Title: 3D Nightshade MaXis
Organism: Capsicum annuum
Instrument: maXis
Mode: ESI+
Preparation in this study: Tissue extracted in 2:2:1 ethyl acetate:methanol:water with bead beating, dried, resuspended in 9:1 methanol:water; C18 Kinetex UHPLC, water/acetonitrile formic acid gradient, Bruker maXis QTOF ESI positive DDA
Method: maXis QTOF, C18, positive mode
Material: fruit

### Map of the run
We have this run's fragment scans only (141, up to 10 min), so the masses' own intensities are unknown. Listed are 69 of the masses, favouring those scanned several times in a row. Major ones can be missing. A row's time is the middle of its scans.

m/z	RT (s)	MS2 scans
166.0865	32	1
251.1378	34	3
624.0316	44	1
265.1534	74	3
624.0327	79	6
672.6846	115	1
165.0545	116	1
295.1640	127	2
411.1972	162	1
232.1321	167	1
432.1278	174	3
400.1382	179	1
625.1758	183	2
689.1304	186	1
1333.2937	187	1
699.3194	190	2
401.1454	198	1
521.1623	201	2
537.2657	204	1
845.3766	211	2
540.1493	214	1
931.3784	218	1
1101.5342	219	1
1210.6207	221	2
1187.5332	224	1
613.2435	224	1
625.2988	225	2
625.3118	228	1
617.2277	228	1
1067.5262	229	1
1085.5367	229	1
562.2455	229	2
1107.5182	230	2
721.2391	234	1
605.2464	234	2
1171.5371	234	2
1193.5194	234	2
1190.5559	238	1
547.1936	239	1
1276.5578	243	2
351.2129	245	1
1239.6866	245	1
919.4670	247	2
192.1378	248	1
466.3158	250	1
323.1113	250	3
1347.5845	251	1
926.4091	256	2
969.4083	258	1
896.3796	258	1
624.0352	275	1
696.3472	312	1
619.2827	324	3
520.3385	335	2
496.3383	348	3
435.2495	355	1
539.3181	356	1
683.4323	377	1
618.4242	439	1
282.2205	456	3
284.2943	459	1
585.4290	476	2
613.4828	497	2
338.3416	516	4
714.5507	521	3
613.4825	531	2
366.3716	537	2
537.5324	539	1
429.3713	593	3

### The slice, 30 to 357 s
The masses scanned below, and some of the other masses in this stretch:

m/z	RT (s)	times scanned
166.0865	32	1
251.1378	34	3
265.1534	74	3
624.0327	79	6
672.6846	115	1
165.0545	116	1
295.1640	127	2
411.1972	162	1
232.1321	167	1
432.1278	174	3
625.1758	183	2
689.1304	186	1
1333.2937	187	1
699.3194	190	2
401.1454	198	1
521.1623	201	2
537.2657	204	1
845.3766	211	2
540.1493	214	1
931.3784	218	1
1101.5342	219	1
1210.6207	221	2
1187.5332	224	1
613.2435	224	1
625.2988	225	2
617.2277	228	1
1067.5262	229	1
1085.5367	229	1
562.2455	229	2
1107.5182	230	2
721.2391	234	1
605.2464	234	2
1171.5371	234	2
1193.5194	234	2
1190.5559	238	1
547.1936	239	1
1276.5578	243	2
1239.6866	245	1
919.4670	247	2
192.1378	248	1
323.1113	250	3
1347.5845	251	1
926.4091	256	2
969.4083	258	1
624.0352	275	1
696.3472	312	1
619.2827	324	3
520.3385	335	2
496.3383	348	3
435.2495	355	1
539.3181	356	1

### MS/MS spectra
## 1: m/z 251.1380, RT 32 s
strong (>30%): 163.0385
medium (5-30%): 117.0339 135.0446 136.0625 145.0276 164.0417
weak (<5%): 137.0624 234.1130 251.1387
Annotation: Likely Caffeoyl putrescin, NCCCCNC(=O)C=Cc1ccc(O)c(O)c1 (C13H18N2O3, [M+H]+). Likely class: Cinnamic acids and derivatives.
Possible structures for C13H18N2O3 [M+H]+ (probability): 0.86 Caffeoyl putrescin, NCCCCNC(=O)C=Cc1ccc(O)c(O)c1; 0.14 other
Peak formulas, by exact mass: 117.0339 C8H5O+; 135.0446 C8H7O2+ from *C=Cc1ccc(O)c(O)c1; 163.0385 C9H7O3+ caffeoyl acylium; 234.1130 C13H16NO3+; 251.1387 C13H19N2O3+ precursor

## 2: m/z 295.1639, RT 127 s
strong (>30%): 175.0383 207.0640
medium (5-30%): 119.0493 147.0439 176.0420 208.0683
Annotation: Likely Sinapoylputrescine, COc1cc(C=CC(=O)NCCCCN)cc(OC)c1O (C15H22N2O4, [M+H]+).
Possible structures for C15H22N2O4 [M+H]+ (probability): 0.77 Sinapoylputrescine, COc1cc(C=CC(=O)NCCCCN)cc(OC)c1O; 0.23 other
Peak formulas, by exact mass: 119.0493 C8H7O+; 147.0439 C9H7O2+ coumaroyl acylium; 207.0640 C11H11O4+ from *C(=O)C=Cc1cc(OC)c(O)c(OC)c1

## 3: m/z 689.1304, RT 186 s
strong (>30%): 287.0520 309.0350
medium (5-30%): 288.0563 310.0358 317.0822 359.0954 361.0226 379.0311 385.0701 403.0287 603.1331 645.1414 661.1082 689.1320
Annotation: Tentatively Luteolin 7-O-(2-apiosyl-6-malonyl)-glucoside, O=C(O)CC(=O)OCC1OC(Oc2cc(O)c3c(=O)cc(-c4ccc(O)c(O)c4)oc3c2)C(OC2OCC(O)(CO)C2O)C(O)C1O or a related isomer (C29H30O18, [M+Na]+).
Possible structures for C29H30O18 [M+Na]+ (probability): 0.21 Luteolin 7-O-(2-apiosyl-6-malonyl)-glucoside, O=C(O)CC(=O)OCC1OC(Oc2cc(O)c3c(=O)cc(-c4ccc(O)c(O)c4)oc3c2)C(OC2OCC(O)(CO)C2O)C(O)C1O; 0.79 other
Peak formulas, by exact mass: 645.1414 C28H30NaO16+; 689.1320 C29H30NaO18+ precursor

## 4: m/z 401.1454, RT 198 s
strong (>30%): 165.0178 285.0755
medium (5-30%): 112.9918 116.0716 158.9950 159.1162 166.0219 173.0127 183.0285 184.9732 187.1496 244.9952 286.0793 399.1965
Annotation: Fragments with one fitting formula: 159.1162 C12H15+, 116.0716 C5H10NO2+.

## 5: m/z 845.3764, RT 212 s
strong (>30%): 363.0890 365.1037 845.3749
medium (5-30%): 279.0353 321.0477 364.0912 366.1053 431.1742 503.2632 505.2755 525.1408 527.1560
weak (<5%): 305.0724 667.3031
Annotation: Tentative composition C38H62NaO19+.
Peak formulas, by exact mass: 279.0353 C9H11O10+; 305.0724 C8H17O12+; 845.3749 C38H62NaO19+ precursor

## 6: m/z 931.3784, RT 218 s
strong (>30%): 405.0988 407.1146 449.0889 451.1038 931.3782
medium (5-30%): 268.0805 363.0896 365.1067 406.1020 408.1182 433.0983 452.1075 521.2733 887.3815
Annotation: Tentative composition C41H64NaO22+.
Peak formulas, by exact mass: 887.3815 C40H64NaO20+; 931.3782 C41H64NaO22+ precursor

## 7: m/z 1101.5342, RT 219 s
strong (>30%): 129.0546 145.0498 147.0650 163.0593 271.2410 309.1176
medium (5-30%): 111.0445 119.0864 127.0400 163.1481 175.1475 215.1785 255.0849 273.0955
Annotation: Likely formula C50H84O26 ([M+H]+, ion C50H85O26+). Likely class: Prenol lipids.
Possible structures for C50H84O26 [M+H]+ (probability): 0.20 C=CC(C)(CCC=C(C)CCC=C(C)CCC=C(C)COC1OC(COC2OC(C)C(O)C(O)C2O)C(O)C(O)C1OC1OC(CO)C(O)C(O)C1O)OC1OC(CO)C(O)C(O)C1OC1OC(CO)C(O)C(O)C1O; 0.17 Capsianoside III, C=CC(C)(CCC=C(C)CCC=C(C)CCC=C(C)COC1OC(CO)C(O)C(O)C1OC1OC(COC2OC(C)C(O)C(O)C2O)C(O)C(O)C1O)OC1OC(CO)C(O)C(O)C1OC1OC(CO)C(O)C(O)C1O; 0.05 C=CC(C)(CCC=C(C)CCC=C(C)CCC=C(C)COC1OC(COC2OC(C)C(O)C(O)C2O)C(O)C(O)C1OC1OC(CO)C(O)C(O)C1O)OC1OC(CO)C(OC2OC(CO)C(O)C(O)C2O)C(O)C1O; 0.04 C=CC(C)(CCC=C(C)CCC=C(C)C(O)CC=C(C)COC1OC(COC2OC(C)C(O)C(O)C2O)C(OC2OC(C)C(O)C(O)C2O)C(O)C1O)OC1OC(CO)C(O)C(O)C1OC1OC(CO)C(O)C(O)C1O; 0.54 other
Peak formulas, by exact mass: 111.0445 C6H7O2+; 119.0864 C9H11+; 127.0400 C6H7O3+; 129.0546 C6H9O3+; 145.0498 C6H9O4+; 147.0650 C6H11O4+; 163.0593 C6H11O5+; 163.1481 C12H19+; 175.1475 C13H19+; 215.1785 C16H23+; 255.0849 C12H15O6+; 271.2410 C20H31+; 273.0955 C12H17O7+; 309.1176 C12H21O9+

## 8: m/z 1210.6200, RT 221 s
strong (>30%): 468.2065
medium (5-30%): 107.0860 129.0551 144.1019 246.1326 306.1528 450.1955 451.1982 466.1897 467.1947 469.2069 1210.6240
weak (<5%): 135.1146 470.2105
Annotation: Tentative composition C57H96NO26+.
Peak formulas, by exact mass: 107.0860 C8H11+; 129.0551 C6H9O3+; 144.1019 C7H14NO2+; 246.1326 C11H20NO5+; 306.1528 C13H24NO7+; 450.1955 C19H32NO11+; 466.1897 C19H32NO12+; 468.2065 C19H34NO12+; 1210.6240 C57H96NO26+ precursor

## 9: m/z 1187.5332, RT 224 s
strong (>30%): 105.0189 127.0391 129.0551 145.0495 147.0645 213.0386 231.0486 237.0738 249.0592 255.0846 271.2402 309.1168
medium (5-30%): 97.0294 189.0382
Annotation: Fragments with one fitting formula: 97.0294 C5H5O2+.

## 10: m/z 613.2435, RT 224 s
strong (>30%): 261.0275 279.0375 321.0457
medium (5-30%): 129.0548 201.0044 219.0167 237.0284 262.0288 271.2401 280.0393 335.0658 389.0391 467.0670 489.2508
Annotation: Unknown.

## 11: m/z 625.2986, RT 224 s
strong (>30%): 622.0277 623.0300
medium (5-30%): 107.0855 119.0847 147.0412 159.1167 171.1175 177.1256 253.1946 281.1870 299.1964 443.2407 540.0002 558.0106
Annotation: Tentative composition C29H42N6NaO8+. The call may need more than this one scan. Some main peaks are unassigned, so the spectrum may be mixed.

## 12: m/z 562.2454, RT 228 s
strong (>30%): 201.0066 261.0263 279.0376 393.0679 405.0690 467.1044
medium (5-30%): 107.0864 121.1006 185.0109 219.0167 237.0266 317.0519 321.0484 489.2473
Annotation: Fragments with one fitting formula: 121.1006 C9H13+, 107.0864 C8H11+.

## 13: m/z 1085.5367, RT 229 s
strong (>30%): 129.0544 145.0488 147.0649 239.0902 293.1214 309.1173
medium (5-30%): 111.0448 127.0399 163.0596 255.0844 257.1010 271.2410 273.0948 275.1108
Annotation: C50H84O25, [M+H]+: Capsianoside ii or an isomer (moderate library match). OC1C(COC2OC(C)C(O)C(O)C2O)OC(OC2C(O)C(C)OC(OCC(C)=CCCC(C)=CCCC(C)=CCCC(C)(C=C)OC3OC(CO)C(O)C(O)C3OC3OC(CO)C(O)C(O)C3O)C2O)C(O)C1O. Compound class: Lipids and lipid-like molecules / Prenol lipids.
Peak formulas, by exact mass: 111.0448 C6H7O2+; 127.0399 C6H7O3+; 129.0544 C6H9O3+; 145.0488 C6H9O4+; 147.0649 C6H11O4+; 163.0596 C6H11O5+; 239.0902 C12H15O5+; 255.0844 C12H15O6+; 257.1010 C12H17O6+; 271.2410 C20H31+; 273.0948 C12H17O7+; 275.1108 C12H19O7+; 293.1214 C12H21O8+; 309.1173 C12H21O9+

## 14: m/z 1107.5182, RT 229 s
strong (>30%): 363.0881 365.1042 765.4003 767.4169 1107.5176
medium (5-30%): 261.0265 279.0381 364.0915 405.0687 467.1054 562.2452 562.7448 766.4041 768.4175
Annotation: Comes out with scan 13, and the two masses fit one molecule, C50H84O25, as [M+H]+ there and [M+Na]+ here. Tentatively Capsianoside ii, C=CC(C)(CCC=C(C)CCC=C(C)CCC=C(C)COC1OC(C)C(O)C(OC2OC(COC3OC(C)C(O)C(O)C3O)C(O)C(O)C2O)C1O)OC1OC(CO)C(O)C(O)C1OC1OC(CO)C(O)C(O)C1O or a related isomer (C50H84O25, [M+Na]+). Likely class: Prenol lipids.

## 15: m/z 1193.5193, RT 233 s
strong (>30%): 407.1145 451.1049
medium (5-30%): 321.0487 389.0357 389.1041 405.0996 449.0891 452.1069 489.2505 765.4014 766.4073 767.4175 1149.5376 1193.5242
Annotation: Likely formula C53H86O28 ([M+Na]+, ion C53H86NaO28+). Likely class: Prenol lipids. This ion alone may not settle the call.

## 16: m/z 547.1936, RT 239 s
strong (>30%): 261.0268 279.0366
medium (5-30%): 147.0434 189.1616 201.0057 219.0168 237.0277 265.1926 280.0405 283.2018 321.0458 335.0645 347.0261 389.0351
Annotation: Unassigned.

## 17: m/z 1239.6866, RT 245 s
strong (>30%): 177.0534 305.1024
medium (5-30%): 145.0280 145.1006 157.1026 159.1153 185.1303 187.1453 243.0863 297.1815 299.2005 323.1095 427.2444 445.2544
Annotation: Fragments with one fitting formula: 145.1006 C11H13+.

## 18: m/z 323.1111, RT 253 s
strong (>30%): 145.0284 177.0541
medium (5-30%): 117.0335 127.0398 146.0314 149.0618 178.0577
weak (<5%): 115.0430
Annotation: Tentatively COc1cc(C=CC(=O)OC2C(C)OC(O)C(O)C2O)ccc1O or a related isomer (C16H20O8, [M+H-H2O]+). Likely class: Cinnamic acids and derivatives. This scan alone may not settle the call.
Possible structures for C16H20O8 [M+H-H2O]+ (probability): 0.33 COc1cc(C=CC(=O)OC2C(C)OC(O)C(O)C2O)ccc1O; 0.05 COc1cc(C=CC(=O)OC2C(O)C(C)OC(O)C2O)ccc1O; 0.05 COc1cc(C=CC(=O)OC2C(O)OC(C)C(O)C2O)ccc1O; 0.57 other
Peak formulas, by exact mass: 117.0335 C8H5O+; 127.0398 C6H7O3+; 145.0284 C9H5O2+; 177.0541 C10H9O3+

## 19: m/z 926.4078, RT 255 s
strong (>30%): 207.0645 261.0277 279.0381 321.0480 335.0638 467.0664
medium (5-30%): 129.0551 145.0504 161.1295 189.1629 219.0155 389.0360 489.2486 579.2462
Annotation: Unassigned.

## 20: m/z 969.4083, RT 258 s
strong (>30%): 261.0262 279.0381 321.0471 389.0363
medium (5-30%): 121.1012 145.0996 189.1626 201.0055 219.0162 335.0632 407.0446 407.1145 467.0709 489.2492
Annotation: Fragments with one fitting formula: 121.1012 C9H13+.

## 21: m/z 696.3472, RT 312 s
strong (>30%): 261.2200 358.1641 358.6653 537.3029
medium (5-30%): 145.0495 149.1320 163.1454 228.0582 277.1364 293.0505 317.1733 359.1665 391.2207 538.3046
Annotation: Fragments with one fitting formula: 149.1320 C11H17+.

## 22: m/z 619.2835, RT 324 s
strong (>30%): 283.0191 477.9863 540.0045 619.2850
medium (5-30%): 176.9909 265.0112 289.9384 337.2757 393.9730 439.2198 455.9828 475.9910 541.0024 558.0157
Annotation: Tentative composition C27H49NaO12P+. This scan alone may not settle the call. Some main peaks are unassigned, so the spectrum may be mixed.

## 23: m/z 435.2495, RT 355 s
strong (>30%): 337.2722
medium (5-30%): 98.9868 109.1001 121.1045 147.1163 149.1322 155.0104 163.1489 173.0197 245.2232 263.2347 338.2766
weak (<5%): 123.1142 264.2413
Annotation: Tentatively the lipid LPA 18:2 (C21H39O7P, [M+H]+).
Peak formulas, by exact mass: 109.1001 C8H13+; 147.1163 C11H15+; 149.1322 C11H17+; 155.0104 C3H8O5P+; 163.1489 C12H19+; 173.0197 C3H10O6P+; 263.2347 C18H31O+; 337.2722 C21H37O3+

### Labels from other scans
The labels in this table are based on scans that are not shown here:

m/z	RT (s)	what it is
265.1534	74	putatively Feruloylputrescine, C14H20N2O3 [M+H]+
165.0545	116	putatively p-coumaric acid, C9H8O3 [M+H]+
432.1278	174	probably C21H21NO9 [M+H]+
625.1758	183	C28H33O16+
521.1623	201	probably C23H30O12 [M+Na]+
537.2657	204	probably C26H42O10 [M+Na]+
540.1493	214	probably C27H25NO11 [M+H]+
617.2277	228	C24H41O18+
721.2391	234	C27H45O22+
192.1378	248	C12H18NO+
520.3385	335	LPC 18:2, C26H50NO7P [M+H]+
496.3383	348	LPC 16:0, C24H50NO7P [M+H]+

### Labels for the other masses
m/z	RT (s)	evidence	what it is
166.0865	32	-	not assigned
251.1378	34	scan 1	likely Caffeoyl putrescin, C13H18N2O3 [M+H]+
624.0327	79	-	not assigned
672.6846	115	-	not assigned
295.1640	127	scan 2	likely Sinapoylputrescine, C15H22N2O4 [M+H]+
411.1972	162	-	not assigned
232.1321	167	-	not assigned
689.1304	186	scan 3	tentatively Luteolin 7-O-(2-apiosyl-6-malonyl)-glucoside or an isomer, C29H30O18 [M+Na]+
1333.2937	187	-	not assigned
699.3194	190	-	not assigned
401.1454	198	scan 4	not assigned
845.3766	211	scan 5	tentatively C38H62NaO19+
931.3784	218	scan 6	tentatively C41H64NaO22+
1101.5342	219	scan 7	probably C50H84O26 [M+H]+
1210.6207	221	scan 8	tentatively C57H96NO26+
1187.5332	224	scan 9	not assigned
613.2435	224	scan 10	not assigned
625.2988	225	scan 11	tentatively C29H42N6NaO8+ (the spectrum may be mixed)
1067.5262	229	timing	probably [M+H-H2O]+ of the molecule that gives 1085.5367 (tentatively Capsianoside ii or an isomer)
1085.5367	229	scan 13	tentatively Capsianoside ii or an isomer, C50H84O25 [M+H]+
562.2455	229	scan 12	not assigned
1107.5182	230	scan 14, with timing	probably [M+Na]+ of the molecule that gives 1085.5367 (tentatively Capsianoside ii or an isomer)
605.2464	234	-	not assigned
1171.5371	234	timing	probably [M+H]+ of the molecule that gives 1193.5194 (C53H86O28)
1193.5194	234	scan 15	probably C53H86O28 [M+Na]+
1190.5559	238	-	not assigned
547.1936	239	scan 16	not assigned
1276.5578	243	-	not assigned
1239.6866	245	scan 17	not assigned
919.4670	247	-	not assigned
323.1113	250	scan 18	tentatively COc1cc(C=CC(=O)OC2C(C)OC(O)C(O)C2O)ccc1O or an isomer, C16H20O8 [M+H-H2O]+
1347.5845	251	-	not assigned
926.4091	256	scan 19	not assigned
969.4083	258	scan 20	not assigned
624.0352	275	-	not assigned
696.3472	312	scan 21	not assigned
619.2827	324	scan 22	tentatively C27H49NaO12P+ (the spectrum may be mixed)
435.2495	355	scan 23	tentatively LPA 18:2, C21H39O7P [M+H]+
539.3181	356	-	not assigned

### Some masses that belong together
- At 229 s, 3 masses probably come from one molecule, tentatively Capsianoside ii or an isomer (C50H84O25): 1085.5367 [M+H]+, 1107.5182 [M+Na]+ and 1067.5262 [M+H-H2O]+.
- At 234 s, 2 masses probably come from one molecule, C53H86O28: 1193.5194 [M+Na]+ and 1171.5371 [M+H]+.